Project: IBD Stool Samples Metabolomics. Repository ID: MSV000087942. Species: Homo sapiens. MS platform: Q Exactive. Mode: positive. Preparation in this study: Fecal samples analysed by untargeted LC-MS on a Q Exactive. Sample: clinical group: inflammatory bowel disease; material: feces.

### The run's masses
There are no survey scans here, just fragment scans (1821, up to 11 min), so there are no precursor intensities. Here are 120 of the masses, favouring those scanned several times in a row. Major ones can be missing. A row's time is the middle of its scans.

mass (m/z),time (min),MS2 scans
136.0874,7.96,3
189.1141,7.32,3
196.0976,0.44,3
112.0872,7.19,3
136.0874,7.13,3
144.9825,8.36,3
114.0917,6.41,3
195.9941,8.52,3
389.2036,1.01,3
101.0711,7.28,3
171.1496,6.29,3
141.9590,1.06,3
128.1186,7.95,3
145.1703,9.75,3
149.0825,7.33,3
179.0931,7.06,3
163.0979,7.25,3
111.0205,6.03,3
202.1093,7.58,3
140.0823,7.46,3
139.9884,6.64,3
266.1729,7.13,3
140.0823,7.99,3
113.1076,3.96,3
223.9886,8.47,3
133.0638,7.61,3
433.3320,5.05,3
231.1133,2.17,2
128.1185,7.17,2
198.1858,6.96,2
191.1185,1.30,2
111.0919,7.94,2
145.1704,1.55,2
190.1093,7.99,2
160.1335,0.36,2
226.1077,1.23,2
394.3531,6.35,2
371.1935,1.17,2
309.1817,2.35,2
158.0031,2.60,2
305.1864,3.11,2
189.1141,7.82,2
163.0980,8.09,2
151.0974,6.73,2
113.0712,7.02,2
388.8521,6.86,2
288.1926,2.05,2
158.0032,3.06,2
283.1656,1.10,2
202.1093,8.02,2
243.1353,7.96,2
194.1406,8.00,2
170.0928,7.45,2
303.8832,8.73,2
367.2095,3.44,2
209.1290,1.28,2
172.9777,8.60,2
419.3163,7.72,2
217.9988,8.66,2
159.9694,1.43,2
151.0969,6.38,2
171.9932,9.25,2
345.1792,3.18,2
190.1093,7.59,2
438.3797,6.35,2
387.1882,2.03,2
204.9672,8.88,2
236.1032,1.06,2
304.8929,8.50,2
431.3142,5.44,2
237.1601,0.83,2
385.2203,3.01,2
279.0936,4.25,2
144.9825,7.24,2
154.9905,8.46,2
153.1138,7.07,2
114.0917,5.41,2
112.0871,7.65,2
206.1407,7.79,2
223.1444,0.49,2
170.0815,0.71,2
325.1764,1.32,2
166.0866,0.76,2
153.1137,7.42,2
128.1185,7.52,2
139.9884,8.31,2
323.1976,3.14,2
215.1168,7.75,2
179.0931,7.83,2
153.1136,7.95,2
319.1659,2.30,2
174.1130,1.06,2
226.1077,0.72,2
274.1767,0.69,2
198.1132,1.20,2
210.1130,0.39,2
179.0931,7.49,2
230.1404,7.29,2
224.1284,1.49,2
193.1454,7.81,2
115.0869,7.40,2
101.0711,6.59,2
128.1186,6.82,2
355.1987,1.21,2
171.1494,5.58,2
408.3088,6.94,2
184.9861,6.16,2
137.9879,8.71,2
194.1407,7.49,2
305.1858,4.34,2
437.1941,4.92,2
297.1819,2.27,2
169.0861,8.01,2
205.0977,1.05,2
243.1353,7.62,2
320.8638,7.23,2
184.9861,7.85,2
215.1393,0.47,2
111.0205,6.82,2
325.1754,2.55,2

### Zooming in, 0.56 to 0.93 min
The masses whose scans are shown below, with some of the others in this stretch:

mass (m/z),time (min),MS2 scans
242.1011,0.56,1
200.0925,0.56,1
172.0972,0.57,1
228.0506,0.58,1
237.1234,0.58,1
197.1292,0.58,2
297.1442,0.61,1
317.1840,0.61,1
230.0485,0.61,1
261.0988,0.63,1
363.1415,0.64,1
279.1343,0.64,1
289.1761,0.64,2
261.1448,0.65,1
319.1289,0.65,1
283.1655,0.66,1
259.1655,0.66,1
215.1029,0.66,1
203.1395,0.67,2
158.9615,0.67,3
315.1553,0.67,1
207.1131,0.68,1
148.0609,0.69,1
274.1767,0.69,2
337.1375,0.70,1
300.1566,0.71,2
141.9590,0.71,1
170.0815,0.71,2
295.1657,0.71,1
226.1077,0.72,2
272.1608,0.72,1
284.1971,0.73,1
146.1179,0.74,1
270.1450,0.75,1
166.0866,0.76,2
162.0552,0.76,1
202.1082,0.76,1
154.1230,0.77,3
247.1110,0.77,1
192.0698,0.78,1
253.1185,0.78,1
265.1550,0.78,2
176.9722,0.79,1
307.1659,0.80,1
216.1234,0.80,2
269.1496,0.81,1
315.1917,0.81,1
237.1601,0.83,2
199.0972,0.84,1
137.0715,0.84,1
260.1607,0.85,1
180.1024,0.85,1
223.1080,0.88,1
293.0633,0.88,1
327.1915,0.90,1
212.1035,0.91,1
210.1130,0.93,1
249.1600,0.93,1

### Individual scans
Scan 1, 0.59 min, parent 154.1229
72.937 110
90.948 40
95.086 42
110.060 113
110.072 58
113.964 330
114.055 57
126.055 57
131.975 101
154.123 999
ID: Best ion formula, uncertain: C9H16NO+. This scan alone may not settle the call.

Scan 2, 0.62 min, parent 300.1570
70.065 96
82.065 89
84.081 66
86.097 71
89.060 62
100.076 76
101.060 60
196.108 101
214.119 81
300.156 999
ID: Best ion formula, uncertain: C13H22N3O5+. This scan alone may not settle the call.
Assigned peaks: 70.065 C4H8N+ | 82.065 C5H8N+ | 84.081 C5H10N+ | 86.097 C5H12N+ | 89.060 C4H9O2+ | 100.076 C5H10NO+ | 101.060 C5H9O2+ | 196.108 C9H14N3O2+ | 214.119 C9H16N3O3+ loss of C4H6O2 | 300.156 C13H22N3O5+ (precursor)

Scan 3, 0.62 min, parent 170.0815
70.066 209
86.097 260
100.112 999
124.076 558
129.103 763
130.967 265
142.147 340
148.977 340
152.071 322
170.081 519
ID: Best ion formula, uncertain: C8H12NO3+. Some main peaks are unassigned, so the spectrum may be mixed.

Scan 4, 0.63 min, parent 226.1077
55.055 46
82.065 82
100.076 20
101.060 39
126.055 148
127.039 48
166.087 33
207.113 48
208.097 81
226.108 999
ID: Composition C11H16NO4+; not identified further.
Assigned peaks: 55.055 C4H7+ | 82.065 C5H8N+ | 100.076 C5H10NO+ | 101.060 C5H9O2+ | 126.055 C6H8NO2+ | 127.039 C6H7O3+ loss of C5H9NO | 166.087 C9H12NO2+ loss of C2H4O2 | 208.097 C11H14NO3+ loss of H2O | 226.108 C11H16NO4+ (precursor)

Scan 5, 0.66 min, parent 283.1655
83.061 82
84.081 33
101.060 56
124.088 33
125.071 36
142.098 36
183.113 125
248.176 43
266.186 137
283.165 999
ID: Best ion formula, uncertain: C14H23N2O4+. This ion alone may not settle the call.
Assigned peaks: 83.061 C4H7N2+ | 84.081 C5H10N+ | 101.060 C5H9O2+ | 125.071 C6H9N2O+ | 183.113 C9H15N2O2+ | 283.165 C14H23N2O4+ (precursor)

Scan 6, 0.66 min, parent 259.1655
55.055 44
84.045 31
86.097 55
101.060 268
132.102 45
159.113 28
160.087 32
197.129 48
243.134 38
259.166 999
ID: Composition C12H23N2O4+; not identified further.
Assigned peaks: 55.055 C4H7+ | 84.045 C4H6NO+ | 86.097 C5H12N+ | 101.060 C5H9O2+ | 132.102 C6H14NO2+ | 159.113 C7H15N2O2+ | 197.129 C10H17N2O2+ loss of C2H6O2 | 243.134 C11H19N2O4+ loss of CH4 | 259.166 C12H23N2O4+ (precursor)

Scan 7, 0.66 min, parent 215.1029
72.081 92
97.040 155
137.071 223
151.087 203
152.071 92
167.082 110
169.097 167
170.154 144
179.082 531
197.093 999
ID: Likely formula C9H14N2O4 ([M+H]+, ion C9H15N2O4+).
Ranked candidates for C9H14N2O4 [M+H]+: O=C(O)CCCC1OCC2NC(=O)NC21 (in silico) (0.09) | O=C1NC(O)C=CN1C1CCC(CO)O1 (0.04) | O=C(O)CCC1(C2CC2)NC(O)NC1=O (0.03) | something else (0.84)
Assigned peaks: 72.081 C4H10N+ | 97.040 C4H5N2O+ | 137.071 C7H9N2O+ loss of C2H6O3 | 151.087 C8H11N2O+ loss of CH2O2 + H2O | 152.071 C8H10NO2+ loss of CH5NO2 | 167.082 C8H11N2O2+ loss of CH4O2 | 169.097 C8H13N2O2+ loss of CH2O2 | 179.082 C9H11N2O2+ loss of 2 H2O | 197.093 C9H13N2O3+ loss of H2O

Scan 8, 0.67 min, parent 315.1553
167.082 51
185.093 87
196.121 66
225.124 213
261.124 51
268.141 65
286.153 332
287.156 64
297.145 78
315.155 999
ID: Best ion formula, uncertain: C14H23N2O6+.
Assigned peaks: 167.082 C8H11N2O2+ | 185.093 C8H13N2O3+ | 196.121 C10H16N2O2+• | 225.124 C11H17N2O3+ loss of C3H6O3 | 261.124 C14H17N2O3+ loss of 3 H2O | 286.153 C13H22N2O5+• | 297.145 C14H21N2O5+ loss of H2O | 315.155 C14H23N2O6+ (precursor)

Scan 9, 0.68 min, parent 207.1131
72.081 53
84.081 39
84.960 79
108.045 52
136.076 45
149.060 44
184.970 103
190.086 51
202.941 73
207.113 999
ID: Likely formula C11H14N2O2 ([M+H]+, ion C11H15N2O2+).
Assigned peaks: 72.081 C4H10N+ | 84.081 C5H10N+ | 108.045 C6H6NO+ loss of C5H9NO | 136.076 C8H10NO+ loss of C3H5NO | 149.060 C9H9O2+ loss of C2H6N2 | 190.086 C11H12NO2+ loss of NH3 | 207.113 C11H15N2O2+ (precursor)

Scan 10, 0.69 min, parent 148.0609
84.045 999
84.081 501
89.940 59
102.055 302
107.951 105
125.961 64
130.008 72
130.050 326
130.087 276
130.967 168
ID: Best structure, with high confidence: glutamic acid, NC(CCC(=O)O)C(=O)O (C5H9NO4, [M+H]+). Class: Carboxylic acids and derivatives.
Ranked candidates for C5H9NO4 [M+H]+: glutamic acid, NC(CCC(=O)O)C(=O)O (0.95) | something else (0.05)
Assigned peaks: 84.045 C4H6NO+ loss of CH2O2 + H2O | 102.055 C4H8NO2+ loss of CH2O2 | 130.050 C5H8NO3+ loss of H2O

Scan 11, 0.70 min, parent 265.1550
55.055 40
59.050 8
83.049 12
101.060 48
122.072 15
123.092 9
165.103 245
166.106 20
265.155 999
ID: Composition C14H21N2O3+; not identified further.
Assigned peaks: 55.055 C4H7+ | 83.049 C5H7O+ | 101.060 C5H9O2+ | 165.103 C9H13N2O+ | 265.155 C14H21N2O3+ (precursor)

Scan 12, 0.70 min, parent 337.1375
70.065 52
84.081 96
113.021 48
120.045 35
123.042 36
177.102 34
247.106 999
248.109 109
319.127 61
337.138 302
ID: Likely formula C14H22N2O6 ([M+Na]+, ion C14H22N2NaO6+).
Assigned peaks: 70.065 C4H8N+ | 84.081 C5H10N+ | 113.021 C3H6NaO3+ | 247.106 C11H16N2NaO3+ loss of C3H6O3 | 319.127 C14H20N2NaO5+ loss of H2O | 337.138 C14H22N2NaO6+ (precursor)

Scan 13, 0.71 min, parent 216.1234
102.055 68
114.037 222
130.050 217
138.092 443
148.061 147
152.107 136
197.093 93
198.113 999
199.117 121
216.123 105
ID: Likely formula C10H17NO4 ([M+H]+, ion C10H18NO4+).
Ranked candidates for C10H17NO4 [M+H]+: 2-(cyclopentylamino)pentanedioic acid, O=C(O)CCC(NC1CCCC1)C(=O)O (0.19) | something else (0.81)
Assigned peaks: 102.055 C4H8NO2+ | 130.050 C5H8NO3+ loss of C5H10O | 138.092 C8H12NO+ loss of C2H6O3 | 148.061 C5H10NO4+ loss of C5H8 | 152.107 C9H14NO+ loss of CH2O2 + H2O | 198.113 C10H16NO3+ loss of H2O | 216.123 C10H18NO4+ (precursor)

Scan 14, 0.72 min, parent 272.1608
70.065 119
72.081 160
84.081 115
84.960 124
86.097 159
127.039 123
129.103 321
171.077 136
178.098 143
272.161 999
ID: Likely formula C12H21N3O4 ([M+H]+, ion C12H22N3O4+).
Ranked candidates for C12H21N3O4 [M+H]+: Gly-Val-Pro, CC(C)C(NC(=O)CN)C(=O)N1CCCC1C(=O)O (0.06) | Val-Gly-Pro, CC(C)C(N)C(=O)NCC(=O)N1CCCC1C(=O)O (0.05) | something else (0.89)
Assigned peaks: 70.065 C4H8N+ | 72.081 C4H10N+ | 84.081 C5H10N+ | 86.097 C5H12N+ | 127.039 C6H7O3+ | 129.103 C6H13N2O+ | 171.077 C7H11N2O3+ | 178.098 C9H12N3O+ | 272.161 C12H22N3O4+ (precursor)

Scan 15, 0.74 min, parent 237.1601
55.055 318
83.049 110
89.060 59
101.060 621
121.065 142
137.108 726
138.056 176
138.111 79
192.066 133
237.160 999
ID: Composition C13H21N2O2+; not identified further.
Assigned peaks: 55.055 C4H7+ | 83.049 C5H7O+ | 101.060 C5H9O2+ | 121.065 C8H9O+ | 137.108 C8H13N2+ | 138.056 C7H8NO2+ loss of C6H13N | 237.160 C13H21N2O2+ (precursor)

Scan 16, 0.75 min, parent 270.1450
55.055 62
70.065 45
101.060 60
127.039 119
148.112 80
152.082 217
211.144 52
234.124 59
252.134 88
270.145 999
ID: Best ion formula, uncertain: C12H20N3O4+.
Assigned peaks: 55.055 C4H7+ | 70.065 C4H8N+ | 101.060 C5H9O2+ | 127.039 C6H7O3+ | 148.112 C10H14N+ | 152.082 C7H10N3O+ | 211.144 C11H19N2O2+ loss of CHNO2 | 234.124 C12H16N3O2+ loss of 2 H2O | 252.134 C12H18N3O3+ loss of H2O | 270.145 C12H20N3O4+ (precursor)

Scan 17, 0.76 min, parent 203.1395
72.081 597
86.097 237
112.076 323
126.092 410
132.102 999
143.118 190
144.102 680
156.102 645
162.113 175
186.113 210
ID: Composition C9H19N2O3+; not identified further.
Assigned peaks: 72.081 C4H10N+ | 86.097 C5H12N+ | 112.076 C6H10NO+ loss of C3H9NO2 | 126.092 C7H12NO+ loss of C2H7NO2 | 132.102 C6H14NO2+ loss of C3H5NO | 143.118 C7H15N2O+ loss of C2H4O2 | 144.102 C7H14NO2+ loss of C2H5NO | 156.102 C8H14NO2+ loss of CH5NO | 162.113 C7H16NO3+ loss of C2H3N | 186.113 C9H16NO3+ loss of NH3

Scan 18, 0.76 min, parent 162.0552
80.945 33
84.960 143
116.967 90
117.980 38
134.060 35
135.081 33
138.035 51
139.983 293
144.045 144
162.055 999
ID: Best ion formula, uncertain: C9H8NO2+.

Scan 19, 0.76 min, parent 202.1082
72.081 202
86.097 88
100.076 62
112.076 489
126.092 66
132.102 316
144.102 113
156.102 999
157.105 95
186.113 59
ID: Composition C9H16NO4+; not identified further. Class: Carboxylic acids and derivatives.
Assigned peaks: 72.081 C4H10N+ | 86.097 C5H12N+ | 100.076 C5H10NO+ | 112.076 C6H10NO+ loss of C3H6O3 | 126.092 C7H12NO+ loss of C2H4O3 | 132.102 C6H14NO2+ loss of C3H2O2 | 144.102 C7H14NO2+ loss of C2H2O2 | 156.102 C8H14NO2+ loss of CH2O2

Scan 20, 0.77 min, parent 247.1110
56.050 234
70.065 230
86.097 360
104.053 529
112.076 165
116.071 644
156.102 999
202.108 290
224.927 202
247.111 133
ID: [M+H]+ of C10H18N2O3S; probably Methionylproline, CSCCC(N)C(=O)N1CCCC1C(=O)O or a near isomer. Class: Carboxylic acids and derivatives.
Assigned peaks: 56.050 C3H6N+ | 70.065 C4H8N+ | 86.097 C5H12N+ | 104.053 C4H10NS+ | 112.076 C6H10NO+ | 116.071 C5H10NO2+ | 156.102 C8H14NO2+ loss of C2H5NOS | 247.111 C10H19N2O3S+ (precursor)

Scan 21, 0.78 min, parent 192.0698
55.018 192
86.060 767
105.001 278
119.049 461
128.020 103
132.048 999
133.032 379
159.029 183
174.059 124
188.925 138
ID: Tentatively 3-(2-acetamidoethylsulfanyl)propanoic acid, CC(=O)NCCSCCC(=O)O (C7H13NO3S, [M+H]+).
Ranked candidates for C7H13NO3S [M+H]+: 3-(2-acetamidoethylsulfanyl)propanoic acid, CC(=O)NCCSCCC(=O)O (0.65) | something else (0.35)
Assigned peaks: 55.018 C3H3O+ | 86.060 C4H8NO+ | 105.001 C3H5O2S+ loss of C4H9NO | 132.048 C5H10NOS+ loss of C2H4O2 | 133.032 C5H9O2S+ loss of C2H5NO | 174.059 C7H12NO2S+ loss of H2O

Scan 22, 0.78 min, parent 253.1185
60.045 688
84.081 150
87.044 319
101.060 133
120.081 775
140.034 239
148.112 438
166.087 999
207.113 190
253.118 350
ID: [M+H]+ of C12H16N2O4; probably Ser-phe, NC(CO)C(=O)NC(Cc1ccccc1)C(=O)O or a near isomer.
Assigned peaks: 60.045 C2H6NO+ | 84.081 C5H10N+ | 87.044 C4H7O2+ | 101.060 C5H9O2+ | 120.081 C8H10N+ | 140.034 C6H6NO3+ | 148.112 C10H14N+ | 166.087 C9H12NO2+ loss of C3H5NO2 | 207.113 C11H15N2O2+ loss of CH2O2 | 253.118 C12H17N2O4+ (precursor)

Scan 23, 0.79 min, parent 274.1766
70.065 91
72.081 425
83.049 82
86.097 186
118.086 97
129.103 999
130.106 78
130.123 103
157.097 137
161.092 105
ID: Likely formula C12H23N3O4 ([M+H]+, ion C12H24N3O4+).
Ranked candidates for C12H23N3O4 [M+H]+: Gly-Val-Val, CC(C)C(NC(=O)C(NC(=O)CN)C(C)C)C(=O)O (0.45) | Val-Gly-Val, CC(C)C(N)C(=O)NCC(=O)NC(C(=O)O)C(C)C (0.05) | something else (0.50)
Assigned peaks: 70.065 C4H8N+ | 72.081 C4H10N+ | 83.049 C5H7O+ | 86.097 C5H12N+ | 118.086 C5H12NO2+ | 129.103 C6H13N2O+ | 130.123 C7H16NO+ | 157.097 C7H13N2O2+ | 161.092 C6H13N2O3+

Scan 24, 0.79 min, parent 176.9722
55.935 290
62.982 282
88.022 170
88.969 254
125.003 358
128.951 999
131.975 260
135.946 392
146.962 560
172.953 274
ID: Likely inorganic or metal-containing ion.

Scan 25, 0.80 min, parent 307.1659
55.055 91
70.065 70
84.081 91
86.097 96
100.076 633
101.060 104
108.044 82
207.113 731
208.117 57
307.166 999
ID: Best ion formula, uncertain: C16H23N2O4+. This ion alone may not settle the call.
Assigned peaks: 55.055 C4H7+ | 70.065 C4H8N+ | 84.081 C5H10N+ | 86.097 C5H12N+ | 100.076 C5H10NO+ | 101.060 C5H9O2+ | 108.044 C6H6NO+ | 207.113 C11H15N2O2+ | 307.166 C16H23N2O4+ (precursor)

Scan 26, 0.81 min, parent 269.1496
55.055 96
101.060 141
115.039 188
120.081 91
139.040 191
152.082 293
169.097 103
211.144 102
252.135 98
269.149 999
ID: Low-mass fragments fit 139.040 C7H7O3+, 120.081 C8H10N+, 115.039 C5H7O3+, 101.060 C5H9O2+, 55.055 C4H7+.

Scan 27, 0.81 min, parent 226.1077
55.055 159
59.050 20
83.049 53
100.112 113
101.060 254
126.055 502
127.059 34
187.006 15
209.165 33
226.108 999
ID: Composition C11H16NO4+; not identified further.
Assigned peaks: 55.055 C4H7+ | 83.049 C5H7O+ | 101.060 C5H9O2+ | 126.055 C6H8NO2+ | 226.108 C11H16NO4+ (precursor)

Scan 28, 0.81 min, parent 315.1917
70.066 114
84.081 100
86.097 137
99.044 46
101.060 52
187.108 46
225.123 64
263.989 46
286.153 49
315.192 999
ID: Best ion formula, uncertain: C15H27N2O5+. This ion alone may not settle the call.
Assigned peaks: 70.066 C4H8N+ | 84.081 C5H10N+ | 86.097 C5H12N+ | 99.044 C5H7O2+ | 101.060 C5H9O2+ | 187.108 C8H15N2O3+ | 225.123 C11H17N2O3+ loss of C4H10O2 | 286.153 C13H22N2O5+• | 315.192 C15H27N2O5+ (precursor)

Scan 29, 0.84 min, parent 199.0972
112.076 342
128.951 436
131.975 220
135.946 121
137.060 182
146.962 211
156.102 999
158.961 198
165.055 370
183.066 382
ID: Elutes with scan 13, and the two masses fit one molecule, C10H17NO4, as [M+H]+ there and [M+H-NH3]+ here. That would make the ion C10H15O4+.

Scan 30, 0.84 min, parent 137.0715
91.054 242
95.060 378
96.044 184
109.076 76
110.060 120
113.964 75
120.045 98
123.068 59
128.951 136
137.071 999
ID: Composition C7H9N2O+; not identified further.
Assigned peaks: 95.060 C5H7N2+ loss of C2H2O | 96.044 C5H6NO+ loss of C2H3N | 109.076 C6H9N2+ loss of CO | 110.060 C6H8NO+ loss of HCN | 120.045 C7H6NO+ loss of NH3 | 137.071 C7H9N2O+ (precursor)

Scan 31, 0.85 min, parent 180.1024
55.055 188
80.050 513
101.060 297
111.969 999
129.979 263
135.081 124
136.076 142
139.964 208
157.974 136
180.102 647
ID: Best ion formula, uncertain: C10H14NO2+.

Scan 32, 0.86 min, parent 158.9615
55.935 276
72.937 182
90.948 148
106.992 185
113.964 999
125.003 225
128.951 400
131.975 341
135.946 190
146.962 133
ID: Likely salt cluster ion.

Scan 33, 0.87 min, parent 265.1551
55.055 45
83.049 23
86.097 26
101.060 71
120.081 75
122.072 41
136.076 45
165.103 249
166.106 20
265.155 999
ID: Composition C14H21N2O3+; not identified further.
Assigned peaks: 55.055 C4H7+ | 83.049 C5H7O+ | 86.097 C5H12N+ | 101.060 C5H9O2+ | 120.081 C8H10N+ | 136.076 C8H10NO+ | 165.103 C9H13N2O+ | 265.155 C14H21N2O3+ (precursor)

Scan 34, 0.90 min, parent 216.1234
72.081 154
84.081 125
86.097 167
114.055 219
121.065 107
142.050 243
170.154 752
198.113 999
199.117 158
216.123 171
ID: Likely formula C10H17NO4 ([M+H]+, ion C10H18NO4+).
Assigned peaks: 72.081 C4H10N+ | 84.081 C5H10N+ | 86.097 C5H12N+ | 114.055 C5H8NO2+ | 121.065 C8H9O+ | 142.050 C6H8NO3+ loss of C4H10O | 198.113 C10H16NO3+ loss of H2O | 216.123 C10H18NO4+ (precursor)

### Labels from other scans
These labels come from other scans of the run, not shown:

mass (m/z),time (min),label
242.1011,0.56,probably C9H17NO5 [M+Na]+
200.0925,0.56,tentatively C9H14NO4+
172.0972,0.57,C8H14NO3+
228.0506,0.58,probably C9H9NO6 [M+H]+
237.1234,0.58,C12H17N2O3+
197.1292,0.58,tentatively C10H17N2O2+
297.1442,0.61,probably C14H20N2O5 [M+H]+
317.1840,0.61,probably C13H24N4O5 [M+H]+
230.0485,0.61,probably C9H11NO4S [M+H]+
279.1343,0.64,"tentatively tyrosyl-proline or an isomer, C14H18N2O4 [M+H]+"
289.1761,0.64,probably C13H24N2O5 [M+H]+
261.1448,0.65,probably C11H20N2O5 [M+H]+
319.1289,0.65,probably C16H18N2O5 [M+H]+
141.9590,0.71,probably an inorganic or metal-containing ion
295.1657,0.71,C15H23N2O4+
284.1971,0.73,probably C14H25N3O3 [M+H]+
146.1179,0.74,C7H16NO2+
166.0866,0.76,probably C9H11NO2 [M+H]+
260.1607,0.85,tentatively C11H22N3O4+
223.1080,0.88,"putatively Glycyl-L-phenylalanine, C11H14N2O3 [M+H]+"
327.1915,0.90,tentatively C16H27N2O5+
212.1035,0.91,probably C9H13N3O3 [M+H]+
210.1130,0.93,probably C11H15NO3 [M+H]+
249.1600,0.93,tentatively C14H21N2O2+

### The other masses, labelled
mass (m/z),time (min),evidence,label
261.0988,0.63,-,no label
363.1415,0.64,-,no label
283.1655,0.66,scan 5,tentatively C14H23N2O4+
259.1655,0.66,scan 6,C12H23N2O4+
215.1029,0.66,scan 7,probably C9H14N2O4 [M+H]+
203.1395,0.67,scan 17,C9H19N2O3+
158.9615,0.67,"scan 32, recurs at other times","probably a salt cluster ion (perhaps background, or a peak's tail)"
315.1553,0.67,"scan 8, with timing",probably [M+H]+ of the molecule that gives 337.1375 (C14H22N2O6)
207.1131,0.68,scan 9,probably C11H14N2O2 [M+H]+
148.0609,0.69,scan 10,"glutamic acid, C5H9NO4 [M+H]+"
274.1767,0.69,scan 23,probably C12H23N3O4 [M+H]+
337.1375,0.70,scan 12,probably C14H22N2O6 [M+Na]+
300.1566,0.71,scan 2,tentatively C13H22N3O5+
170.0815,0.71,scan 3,tentatively C8H12NO3+ (the spectrum may be mixed)
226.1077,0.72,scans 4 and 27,C11H16NO4+
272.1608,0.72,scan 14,probably C12H21N3O4 [M+H]+
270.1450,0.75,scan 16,tentatively C12H20N3O4+
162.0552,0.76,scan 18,tentatively C9H8NO2+
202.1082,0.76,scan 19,C9H16NO4+
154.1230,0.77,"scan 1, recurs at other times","tentatively C9H16NO+ (perhaps background, or a peak's tail)"
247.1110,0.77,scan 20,"likely Methionylproline or an isomer, C10H18N2O3S [M+H]+"
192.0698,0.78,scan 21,"tentatively 3-(2-acetamidoethylsulfanyl)propanoic acid, C7H13NO3S [M+H]+"
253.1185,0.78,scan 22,"likely Ser-phe or an isomer, C12H16N2O4 [M+H]+"
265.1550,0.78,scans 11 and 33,C14H21N2O3+
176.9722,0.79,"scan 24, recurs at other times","probably an inorganic or metal-containing ion (perhaps background, or a peak's tail)"
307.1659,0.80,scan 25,tentatively C16H23N2O4+
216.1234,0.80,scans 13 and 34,probably C10H17NO4 [M+H]+
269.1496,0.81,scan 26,no label
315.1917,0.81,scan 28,tentatively C15H27N2O5+
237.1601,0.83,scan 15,C13H21N2O2+
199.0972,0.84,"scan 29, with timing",probably [M+H-NH3]+ of the molecule that gives 216.1234 (C10H17NO4)
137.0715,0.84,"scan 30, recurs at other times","C7H9N2O+ (perhaps background, or a peak's tail)"
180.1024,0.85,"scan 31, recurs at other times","tentatively C10H14NO2+ (perhaps background, or a peak's tail)"
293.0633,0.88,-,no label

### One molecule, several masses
- At 0.70 min, 2 masses probably come from one molecule, C14H22N2O6: 337.1375 [M+Na]+ and 315.1553 [M+H]+.
- At 0.80 min, 2 masses probably come from one molecule, C10H17NO4: 216.1234 [M+H]+ and 199.0972 [M+H-NH3]+.